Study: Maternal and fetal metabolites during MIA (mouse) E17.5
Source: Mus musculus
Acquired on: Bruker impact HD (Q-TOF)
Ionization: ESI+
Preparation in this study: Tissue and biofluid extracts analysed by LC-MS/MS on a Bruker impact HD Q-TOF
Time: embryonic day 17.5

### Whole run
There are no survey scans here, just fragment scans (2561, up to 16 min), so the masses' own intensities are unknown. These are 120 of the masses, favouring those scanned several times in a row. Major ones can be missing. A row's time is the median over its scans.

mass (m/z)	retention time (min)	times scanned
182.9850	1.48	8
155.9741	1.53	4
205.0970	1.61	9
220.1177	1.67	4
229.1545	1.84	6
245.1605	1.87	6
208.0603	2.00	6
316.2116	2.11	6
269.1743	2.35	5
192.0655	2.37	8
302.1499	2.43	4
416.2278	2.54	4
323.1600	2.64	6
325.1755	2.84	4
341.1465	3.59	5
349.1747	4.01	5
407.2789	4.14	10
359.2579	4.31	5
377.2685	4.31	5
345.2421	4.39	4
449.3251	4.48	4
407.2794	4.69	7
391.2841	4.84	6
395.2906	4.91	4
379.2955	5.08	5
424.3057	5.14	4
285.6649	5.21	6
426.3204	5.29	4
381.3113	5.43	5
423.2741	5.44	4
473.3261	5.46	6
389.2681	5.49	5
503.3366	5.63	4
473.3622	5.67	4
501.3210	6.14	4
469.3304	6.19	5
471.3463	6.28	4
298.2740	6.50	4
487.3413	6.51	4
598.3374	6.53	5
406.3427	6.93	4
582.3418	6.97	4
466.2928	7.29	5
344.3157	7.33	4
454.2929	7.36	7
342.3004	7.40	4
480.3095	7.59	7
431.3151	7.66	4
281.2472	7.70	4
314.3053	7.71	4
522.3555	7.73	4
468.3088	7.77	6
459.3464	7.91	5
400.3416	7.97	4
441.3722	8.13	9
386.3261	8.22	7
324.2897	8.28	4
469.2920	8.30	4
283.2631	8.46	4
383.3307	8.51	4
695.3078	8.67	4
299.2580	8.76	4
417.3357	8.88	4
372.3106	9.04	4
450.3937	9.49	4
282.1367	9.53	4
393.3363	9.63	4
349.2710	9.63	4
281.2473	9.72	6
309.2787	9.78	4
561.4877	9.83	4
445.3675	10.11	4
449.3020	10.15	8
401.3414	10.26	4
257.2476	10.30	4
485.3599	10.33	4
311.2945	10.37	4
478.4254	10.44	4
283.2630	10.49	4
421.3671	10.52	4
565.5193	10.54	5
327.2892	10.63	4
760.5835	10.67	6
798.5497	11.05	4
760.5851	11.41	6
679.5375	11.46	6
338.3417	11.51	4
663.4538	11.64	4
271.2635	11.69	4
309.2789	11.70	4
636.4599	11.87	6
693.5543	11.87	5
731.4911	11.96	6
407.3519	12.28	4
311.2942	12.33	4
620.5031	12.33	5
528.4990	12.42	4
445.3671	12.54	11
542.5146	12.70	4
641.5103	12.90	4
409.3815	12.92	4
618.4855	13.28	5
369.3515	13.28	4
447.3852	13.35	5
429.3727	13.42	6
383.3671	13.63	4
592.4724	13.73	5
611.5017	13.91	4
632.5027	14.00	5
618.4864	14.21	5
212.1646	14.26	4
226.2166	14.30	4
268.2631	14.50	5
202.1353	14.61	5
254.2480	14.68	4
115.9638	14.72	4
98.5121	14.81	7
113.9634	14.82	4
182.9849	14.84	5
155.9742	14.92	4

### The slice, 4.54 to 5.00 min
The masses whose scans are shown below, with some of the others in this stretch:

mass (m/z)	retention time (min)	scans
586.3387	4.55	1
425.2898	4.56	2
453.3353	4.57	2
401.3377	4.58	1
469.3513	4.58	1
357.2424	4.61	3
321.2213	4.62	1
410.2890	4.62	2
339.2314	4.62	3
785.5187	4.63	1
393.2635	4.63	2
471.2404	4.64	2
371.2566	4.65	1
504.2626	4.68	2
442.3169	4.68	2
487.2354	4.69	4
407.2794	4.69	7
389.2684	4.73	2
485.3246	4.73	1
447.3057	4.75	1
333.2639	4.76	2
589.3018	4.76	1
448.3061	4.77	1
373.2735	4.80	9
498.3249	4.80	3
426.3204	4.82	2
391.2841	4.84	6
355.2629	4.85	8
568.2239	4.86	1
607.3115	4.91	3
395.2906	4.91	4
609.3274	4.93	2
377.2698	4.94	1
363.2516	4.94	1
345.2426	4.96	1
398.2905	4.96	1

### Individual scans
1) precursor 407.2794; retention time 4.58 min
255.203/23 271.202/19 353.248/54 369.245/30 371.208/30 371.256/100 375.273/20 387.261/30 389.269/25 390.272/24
C24H39O5+; most likely C24H38O5 as [M+H]+. No structure assigned.

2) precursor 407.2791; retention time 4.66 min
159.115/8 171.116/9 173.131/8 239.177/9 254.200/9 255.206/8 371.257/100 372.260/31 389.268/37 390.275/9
Composition C24H39O5+; not identified further. This scan alone may not settle the call.
Assigned peaks: 171.116 C13H15+; 371.257 C24H35O3+ loss of 2 H2O; 389.268 C24H37O4+ loss of H2O

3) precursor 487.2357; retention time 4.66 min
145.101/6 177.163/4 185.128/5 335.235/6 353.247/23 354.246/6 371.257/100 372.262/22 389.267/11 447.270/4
Composition C24H39O8S+; not identified further. This scan alone may not settle the call. Some main peaks are unassigned, so the spectrum may be mixed.

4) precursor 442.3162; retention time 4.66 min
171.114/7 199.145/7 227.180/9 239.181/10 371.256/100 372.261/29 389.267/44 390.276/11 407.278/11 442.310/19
C24H44NO6+; most likely C24H40O6 as [M+NH4]+. No structure assigned. Likely class: Steroids and steroid derivatives.
Possible structures for C24H40O6 [M+NH4]+ (probability): CC(CCC(=O)O)C1CCC2C3C(O)CC4CCC(O)C(O)C4(C)C3CC(O)C12C, p=0.14; CC(CC(O)C(=O)O)C1(O)CCC2C3C(O)CC4CC(O)CCC4(C)C3CCC21C, p=0.11; CC(CCC(=O)O)C1CCC2C3C(O)CC4CC(O)CCC4(CO)C3CC(O)C12C, p=0.07; CC(CCC(=O)OO)C1CCC2C3C(O)CC4CC(O)CCC4(C)C3CC(O)C12C, p=0.06; CC(CCC(=O)O)C1CCC2C3C(O)CC4(O)CC(O)CCC4(C)C3CC(O)C12C, p=0.06; something else, p=0.56
Assigned peaks: 227.180 C17H23+; 371.256 C24H35O3+; 389.267 C24H37O4+ loss of 2 H2O + NH3; 390.276 C24H38O4+•; 407.278 C24H39O5+ loss of H2O + NH3

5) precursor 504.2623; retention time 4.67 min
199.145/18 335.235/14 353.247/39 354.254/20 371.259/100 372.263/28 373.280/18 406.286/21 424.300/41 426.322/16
Best ion formula, uncertain: C24H42NO8S+. This ion alone may not settle the call.

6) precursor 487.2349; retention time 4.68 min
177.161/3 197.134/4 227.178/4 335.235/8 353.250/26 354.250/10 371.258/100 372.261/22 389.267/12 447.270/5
Composition C24H39O8S+; not identified further. This scan alone may not settle the call.

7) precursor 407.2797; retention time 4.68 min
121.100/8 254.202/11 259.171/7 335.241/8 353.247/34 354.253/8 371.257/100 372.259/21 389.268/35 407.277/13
C24H39O5+; most likely C24H38O5 as [M+H]+. No structure assigned.
Assigned peaks: 254.202 C19H26+•; 353.247 C24H33O2+ loss of 3 H2O; 371.257 C24H35O3+ loss of 2 H2O; 389.268 C24H37O4+ loss of H2O; 407.277 C24H39O5+ precursor

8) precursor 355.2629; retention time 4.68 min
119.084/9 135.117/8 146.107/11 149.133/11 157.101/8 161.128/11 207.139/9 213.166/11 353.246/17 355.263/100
Composition C24H35O2+; not identified further.

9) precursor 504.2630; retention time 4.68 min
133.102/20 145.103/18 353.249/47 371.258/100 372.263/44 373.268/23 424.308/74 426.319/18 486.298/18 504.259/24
Best ion formula, uncertain: C24H42NO8S+. This ion alone may not settle the call.

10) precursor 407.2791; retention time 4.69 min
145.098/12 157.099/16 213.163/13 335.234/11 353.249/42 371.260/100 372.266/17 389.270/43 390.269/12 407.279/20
Composition C24H39O5+; not identified further. This scan alone may not settle the call.

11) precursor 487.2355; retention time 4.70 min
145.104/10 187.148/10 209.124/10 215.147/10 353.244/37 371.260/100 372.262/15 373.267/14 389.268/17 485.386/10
C24H39O8S+; most likely C24H38O8S as [M+H]+. No structure assigned. Likely class: Steroids and steroid derivatives.
Assigned peaks: 145.104 C8H17S+; 187.148 C14H19+; 215.147 C12H23OS+; 371.260 C21H39O3S+ loss of C3O5; 389.268 C24H37O4+ loss of H2O4S

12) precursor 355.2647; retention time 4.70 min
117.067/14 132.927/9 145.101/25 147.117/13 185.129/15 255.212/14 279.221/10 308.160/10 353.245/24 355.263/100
By mass alone: 147.117 C11H15+, 145.101 C11H13+.

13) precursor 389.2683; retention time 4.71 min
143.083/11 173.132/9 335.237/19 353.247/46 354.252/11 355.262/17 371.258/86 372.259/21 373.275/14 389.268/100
Elutes with scan 1, and the two masses fit one molecule, C24H38O5, as [M+H]+ there and [M+H-H2O]+ here. The ion is then C24H37O4+.
Assigned peaks: 173.132 C13H17+; 335.237 C24H31O+ loss of 3 H2O; 353.247 C24H33O2+ loss of 2 H2O; 371.258 C24H35O3+ loss of H2O; 389.268 C24H37O4+ precursor

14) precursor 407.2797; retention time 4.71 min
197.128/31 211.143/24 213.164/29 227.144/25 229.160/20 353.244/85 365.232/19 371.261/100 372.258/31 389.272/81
Composition C24H39O5+; not identified further.

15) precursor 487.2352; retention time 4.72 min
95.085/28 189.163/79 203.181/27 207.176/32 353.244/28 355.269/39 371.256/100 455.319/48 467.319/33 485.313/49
Composition C24H39O8S+; not identified further. This scan alone may not settle the call.

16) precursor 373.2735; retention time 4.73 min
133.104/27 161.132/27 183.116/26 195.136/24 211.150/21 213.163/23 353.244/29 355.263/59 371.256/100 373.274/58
Composition C24H37O3+; not identified further.

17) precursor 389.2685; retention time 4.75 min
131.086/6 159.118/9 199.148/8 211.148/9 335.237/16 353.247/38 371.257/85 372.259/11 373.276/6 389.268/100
Comes out with scan 1, and the two masses fit one molecule, C24H38O5, as [M+H]+ there and [M+H-H2O]+ here. The ion is then C24H37O4+.
Assigned peaks: 131.086 C10H11+; 199.148 C15H19+ loss of C9H18O4; 211.148 C16H19+ loss of C8H18O4; 335.237 C24H31O+ loss of 3 H2O; 353.247 C24H33O2+ loss of 2 H2O; 371.257 C24H35O3+ loss of H2O; 389.268 C24H37O4+ precursor

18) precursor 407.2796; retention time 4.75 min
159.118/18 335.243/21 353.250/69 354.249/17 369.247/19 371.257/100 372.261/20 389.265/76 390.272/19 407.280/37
Composition C24H39O5+; not identified further. This scan alone may not settle the call.

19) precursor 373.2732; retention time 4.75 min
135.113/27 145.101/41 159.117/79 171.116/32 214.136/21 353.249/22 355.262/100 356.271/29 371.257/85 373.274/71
Composition C24H37O3+; not identified further.

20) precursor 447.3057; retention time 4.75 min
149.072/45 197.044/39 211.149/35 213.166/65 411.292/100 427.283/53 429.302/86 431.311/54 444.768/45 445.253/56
Unknown.

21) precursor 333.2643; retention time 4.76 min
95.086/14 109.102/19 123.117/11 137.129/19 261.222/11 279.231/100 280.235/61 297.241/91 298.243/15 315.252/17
C18H37O5+; most likely C18H36O5 as [M+H]+. No structure assigned.

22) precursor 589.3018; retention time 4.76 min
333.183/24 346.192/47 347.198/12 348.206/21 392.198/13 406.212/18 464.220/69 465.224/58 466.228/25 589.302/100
C33H41N4O6+; most likely C33H40N4O6 as [M+H]+. No structure assigned. Likely class: Tetrapyrroles and derivatives.
Possible structures for C33H40N4O6 [M+H]+ (probability): CC=C1C(=CC2=NC(=Cc3[nH]c(CC4NC(=O)C(CC)=C4C)c(C)c3CCC(=O)O)C(CCC(=O)O)=C2C)NC(=O)C1C (in silico), p=0.13; something else, p=0.87
Assigned peaks: 333.183 C21H23N3O+•; 348.206 C22H26N3O+; 406.212 C24H28N3O3+ loss of C9H13NO3; 464.220 C28H32O6+•; 465.224 C26H31N3O5+•; 589.302 C33H41N4O6+ precursor

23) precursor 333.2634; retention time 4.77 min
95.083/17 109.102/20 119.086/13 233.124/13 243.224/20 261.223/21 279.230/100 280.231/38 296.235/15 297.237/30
Composition C18H37O5+; not identified further. Some main peaks are unassigned, so the spectrum may be mixed.

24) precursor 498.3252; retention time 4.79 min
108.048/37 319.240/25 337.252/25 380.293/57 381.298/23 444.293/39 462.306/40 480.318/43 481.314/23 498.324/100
C27H48NO5S+; most likely C27H47NO5S as [M+H]+. No structure assigned.

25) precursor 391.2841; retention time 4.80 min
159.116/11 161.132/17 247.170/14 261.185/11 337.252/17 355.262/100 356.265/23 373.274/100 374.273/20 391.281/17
Composition C24H39O4+; not identified further.
Assigned peaks: 159.116 C12H15+; 161.132 C12H17+; 247.170 C16H23O2+ loss of C8H16O2; 261.185 C17H25O2+ loss of C7H14O2; 337.252 C24H33O+ loss of 3 H2O; 355.262 C24H35O2+ loss of 2 H2O; 373.274 C24H37O3+ loss of H2O

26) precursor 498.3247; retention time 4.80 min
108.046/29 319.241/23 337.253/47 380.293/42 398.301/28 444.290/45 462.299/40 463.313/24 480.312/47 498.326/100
C27H48NO5S+; most likely C27H47NO5S as [M+H]+. No structure assigned.

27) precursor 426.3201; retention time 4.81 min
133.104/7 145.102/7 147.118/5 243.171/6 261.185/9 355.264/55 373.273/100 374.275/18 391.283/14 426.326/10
[M+NH4]+ of C24H40O5; a weak lead is cholic acid, CC(CCC(=O)O)C1CCC2C3C(O)CC4CC(O)CCC4(C)C3CC(O)C12C or something close to it. This scan alone may not settle the call.
Assigned peaks: 145.102 C11H13+; 355.264 C24H35O2+; 373.273 C24H37O3+ loss of 2 H2O + NH3; 391.283 C24H39O4+ loss of H2O + NH3; 426.326 C24H44NO5+ precursor

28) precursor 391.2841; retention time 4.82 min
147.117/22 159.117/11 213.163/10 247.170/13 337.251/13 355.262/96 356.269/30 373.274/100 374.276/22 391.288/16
Appears at about the same time as scan 27, and the two masses fit one molecule, C24H40O5, as [M+NH4]+ there and [M+H-H2O]+ here. That would make the ion C24H39O4+.
Assigned peaks: 147.117 C11H15+; 159.117 C12H15+; 213.163 C16H21+ loss of C8H18O4; 247.170 C16H23O2+ loss of C8H16O2; 337.251 C24H33O+ loss of 3 H2O; 355.262 C24H35O2+ loss of 2 H2O; 373.274 C24H37O3+ loss of H2O; 391.288 C24H39O4+ precursor

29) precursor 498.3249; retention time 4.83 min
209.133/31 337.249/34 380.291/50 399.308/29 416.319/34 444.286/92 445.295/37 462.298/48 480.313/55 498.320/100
Losses from the precursor: H2O to 480.313.

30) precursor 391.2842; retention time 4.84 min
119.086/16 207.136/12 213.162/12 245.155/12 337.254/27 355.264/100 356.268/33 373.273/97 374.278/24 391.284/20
Comes out with scan 27, and the two masses fit one molecule, C24H40O5, as [M+NH4]+ there and [M+H-H2O]+ here. From this scan alone: [M+H]+ of C24H38O4; a weak lead is 3a,7k-chenodeoxy-cholic-acid, CC(CCC(=O)O)C1CCC2C3C(=O)CC4CC(O)CCC4(C)C3CCC12C or something close to it. Likely class: Steroids and steroid derivatives.
Possible structures (probability): 3a,7k-chenodeoxy-cholic-acid, CC(CCC(=O)O)C1CCC2C3C(=O)CC4CC(O)CCC4(C)C3CCC12C as [M+H]+, p=0.15; 3beta-Hydroxy-11-oxo-5beta-cholan-24-oic Acid, CC(CCC(=O)O)C1CCC2C3CCC4CC(O)CCC4(C)C3C(=O)CC12C as [M+H]+, p=0.09; CC(CCC(=O)O)C1CCC2C3CC(=O)C4CC(O)CCC4(C)C3CCC12C as [M+H]+, p=0.08; 6a,12a-Dihydroxylithocholic acid, CC(CCC(=O)O)C1CCC2C3CC(O)C4CC(O)CCC4(C)C3CC(O)C12C as [M+H-H2O]+, p=0.05; CC(CCC(=O)O)C1CCC2C3CCC4CCCCC4(C)C3C(=O)C(O)C12C as [M+H]+, p=0.03; something else, p=0.60
Assigned peaks: 119.086 C9H11+; 355.264 C24H35O2+ loss of 2 H2O; 373.273 C24H37O3+ loss of H2O; 391.284 C24H39O4+ precursor

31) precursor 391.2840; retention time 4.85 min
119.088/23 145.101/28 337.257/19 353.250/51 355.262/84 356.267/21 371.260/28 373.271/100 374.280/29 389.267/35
Elutes with scan 27, and the two masses fit one molecule, C24H40O5, as [M+NH4]+ there and [M+H-H2O]+ here. So this ion is probably C24H39O4+.

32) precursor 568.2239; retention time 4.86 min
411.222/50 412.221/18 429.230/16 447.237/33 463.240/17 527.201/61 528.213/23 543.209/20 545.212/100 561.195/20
No confident match or formula.

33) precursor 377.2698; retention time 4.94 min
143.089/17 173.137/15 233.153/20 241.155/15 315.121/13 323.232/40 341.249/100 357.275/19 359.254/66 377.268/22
Losses from the precursor: 2 H2O to 341.249.

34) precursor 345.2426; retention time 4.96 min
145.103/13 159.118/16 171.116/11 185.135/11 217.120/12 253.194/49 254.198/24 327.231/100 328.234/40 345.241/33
Best ion formula, uncertain: C22H33O3+. This scan alone may not settle the call.

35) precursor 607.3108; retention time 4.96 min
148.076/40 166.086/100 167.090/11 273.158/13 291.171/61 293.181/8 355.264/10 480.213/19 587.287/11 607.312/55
C33H43N4O7+; most likely C33H42N4O7 as [M+H]+. No structure assigned. Likely class: Tetrapyrroles and derivatives.
Assigned peaks: 148.076 C9H10NO+; 166.086 C9H12NO2+; 291.171 C16H23N2O3+; 293.181 C11H25N4O5+; 355.264 C24H35O2+; 480.213 C26H30N3O6+ loss of C7H13NO; 607.312 C33H43N4O7+ precursor

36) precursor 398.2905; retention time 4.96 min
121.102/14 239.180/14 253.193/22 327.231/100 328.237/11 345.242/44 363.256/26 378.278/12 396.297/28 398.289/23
Composition C22H40NO5+; not identified further. Likely class: Steroids and steroid derivatives.
Assigned peaks: 327.231 C22H31O2+; 345.242 C22H33O3+ loss of 2 H2O + NH3; 398.289 C22H40NO5+ precursor

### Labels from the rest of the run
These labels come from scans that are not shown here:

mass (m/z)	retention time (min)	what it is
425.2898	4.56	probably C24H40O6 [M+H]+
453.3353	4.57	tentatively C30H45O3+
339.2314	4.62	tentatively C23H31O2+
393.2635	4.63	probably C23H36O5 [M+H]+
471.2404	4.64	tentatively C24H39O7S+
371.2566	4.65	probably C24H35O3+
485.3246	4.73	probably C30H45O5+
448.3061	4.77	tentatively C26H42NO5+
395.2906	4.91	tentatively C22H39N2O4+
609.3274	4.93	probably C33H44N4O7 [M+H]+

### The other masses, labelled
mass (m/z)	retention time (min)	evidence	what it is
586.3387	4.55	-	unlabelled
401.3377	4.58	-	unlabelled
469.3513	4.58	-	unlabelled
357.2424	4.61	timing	probably [M+H-2H2O]+ of the molecule that gives 393.2635 (C23H36O5)
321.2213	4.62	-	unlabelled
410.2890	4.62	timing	probably [M+NH4]+ of the molecule that gives 393.2635 (C23H36O5)
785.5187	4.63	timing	probably [2M+H]+ of the molecule that gives 393.2635 (C23H36O5)
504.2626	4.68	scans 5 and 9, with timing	probably [M+NH4]+ of the molecule that gives 487.2354 (C24H38O8S)
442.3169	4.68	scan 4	probably C24H40O6 [M+NH4]+
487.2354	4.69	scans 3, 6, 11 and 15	probably C24H38O8S [M+H]+
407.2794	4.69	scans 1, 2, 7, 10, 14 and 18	probably C24H38O5 [M+H]+
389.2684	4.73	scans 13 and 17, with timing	probably [M+H-H2O]+ of the molecule that gives 407.2794 (C24H38O5)
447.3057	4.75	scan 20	unlabelled
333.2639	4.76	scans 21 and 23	probably C18H36O5 [M+H]+
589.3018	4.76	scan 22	probably C33H40N4O6 [M+H]+
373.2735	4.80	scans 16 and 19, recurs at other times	probably C24H37O3+ (perhaps background, or a peak's tail)
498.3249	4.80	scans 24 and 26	probably C27H47NO5S [M+H]+
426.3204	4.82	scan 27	tentatively cholic acid or an isomer, C24H40O5 [M+NH4]+
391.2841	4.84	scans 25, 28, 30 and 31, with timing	tentatively 3a,7k-chenodeoxy-cholic-acid or an isomer, C24H38O4 [M+H]+, though it may just be [M+H-H2O]+ of the molecule that gives 426.3204 (tentatively cholic acid or an isomer)
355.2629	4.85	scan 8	probably C24H35O2+
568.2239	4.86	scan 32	unlabelled
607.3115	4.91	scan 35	probably C33H42N4O7 [M+H]+
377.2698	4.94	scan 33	unlabelled
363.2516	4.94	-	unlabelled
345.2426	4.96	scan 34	tentatively C22H33O3+
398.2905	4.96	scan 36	C22H40NO5+

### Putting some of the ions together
- At 4.63 min, 4 masses probably come from one molecule, C23H36O5: 393.2635 [M+H]+, 410.2890 [M+NH4]+, 357.2424 [M+H-2H2O]+ and 785.5187 [2M+H]+.
- At 4.69 min, 2 masses probably come from one molecule, C24H38O8S: 487.2354 [M+H]+ and 504.2626 [M+NH4]+.
- At 4.69 min, 2 masses probably come from one molecule, C24H38O5: 407.2794 [M+H]+ and 389.2684 [M+H-H2O]+.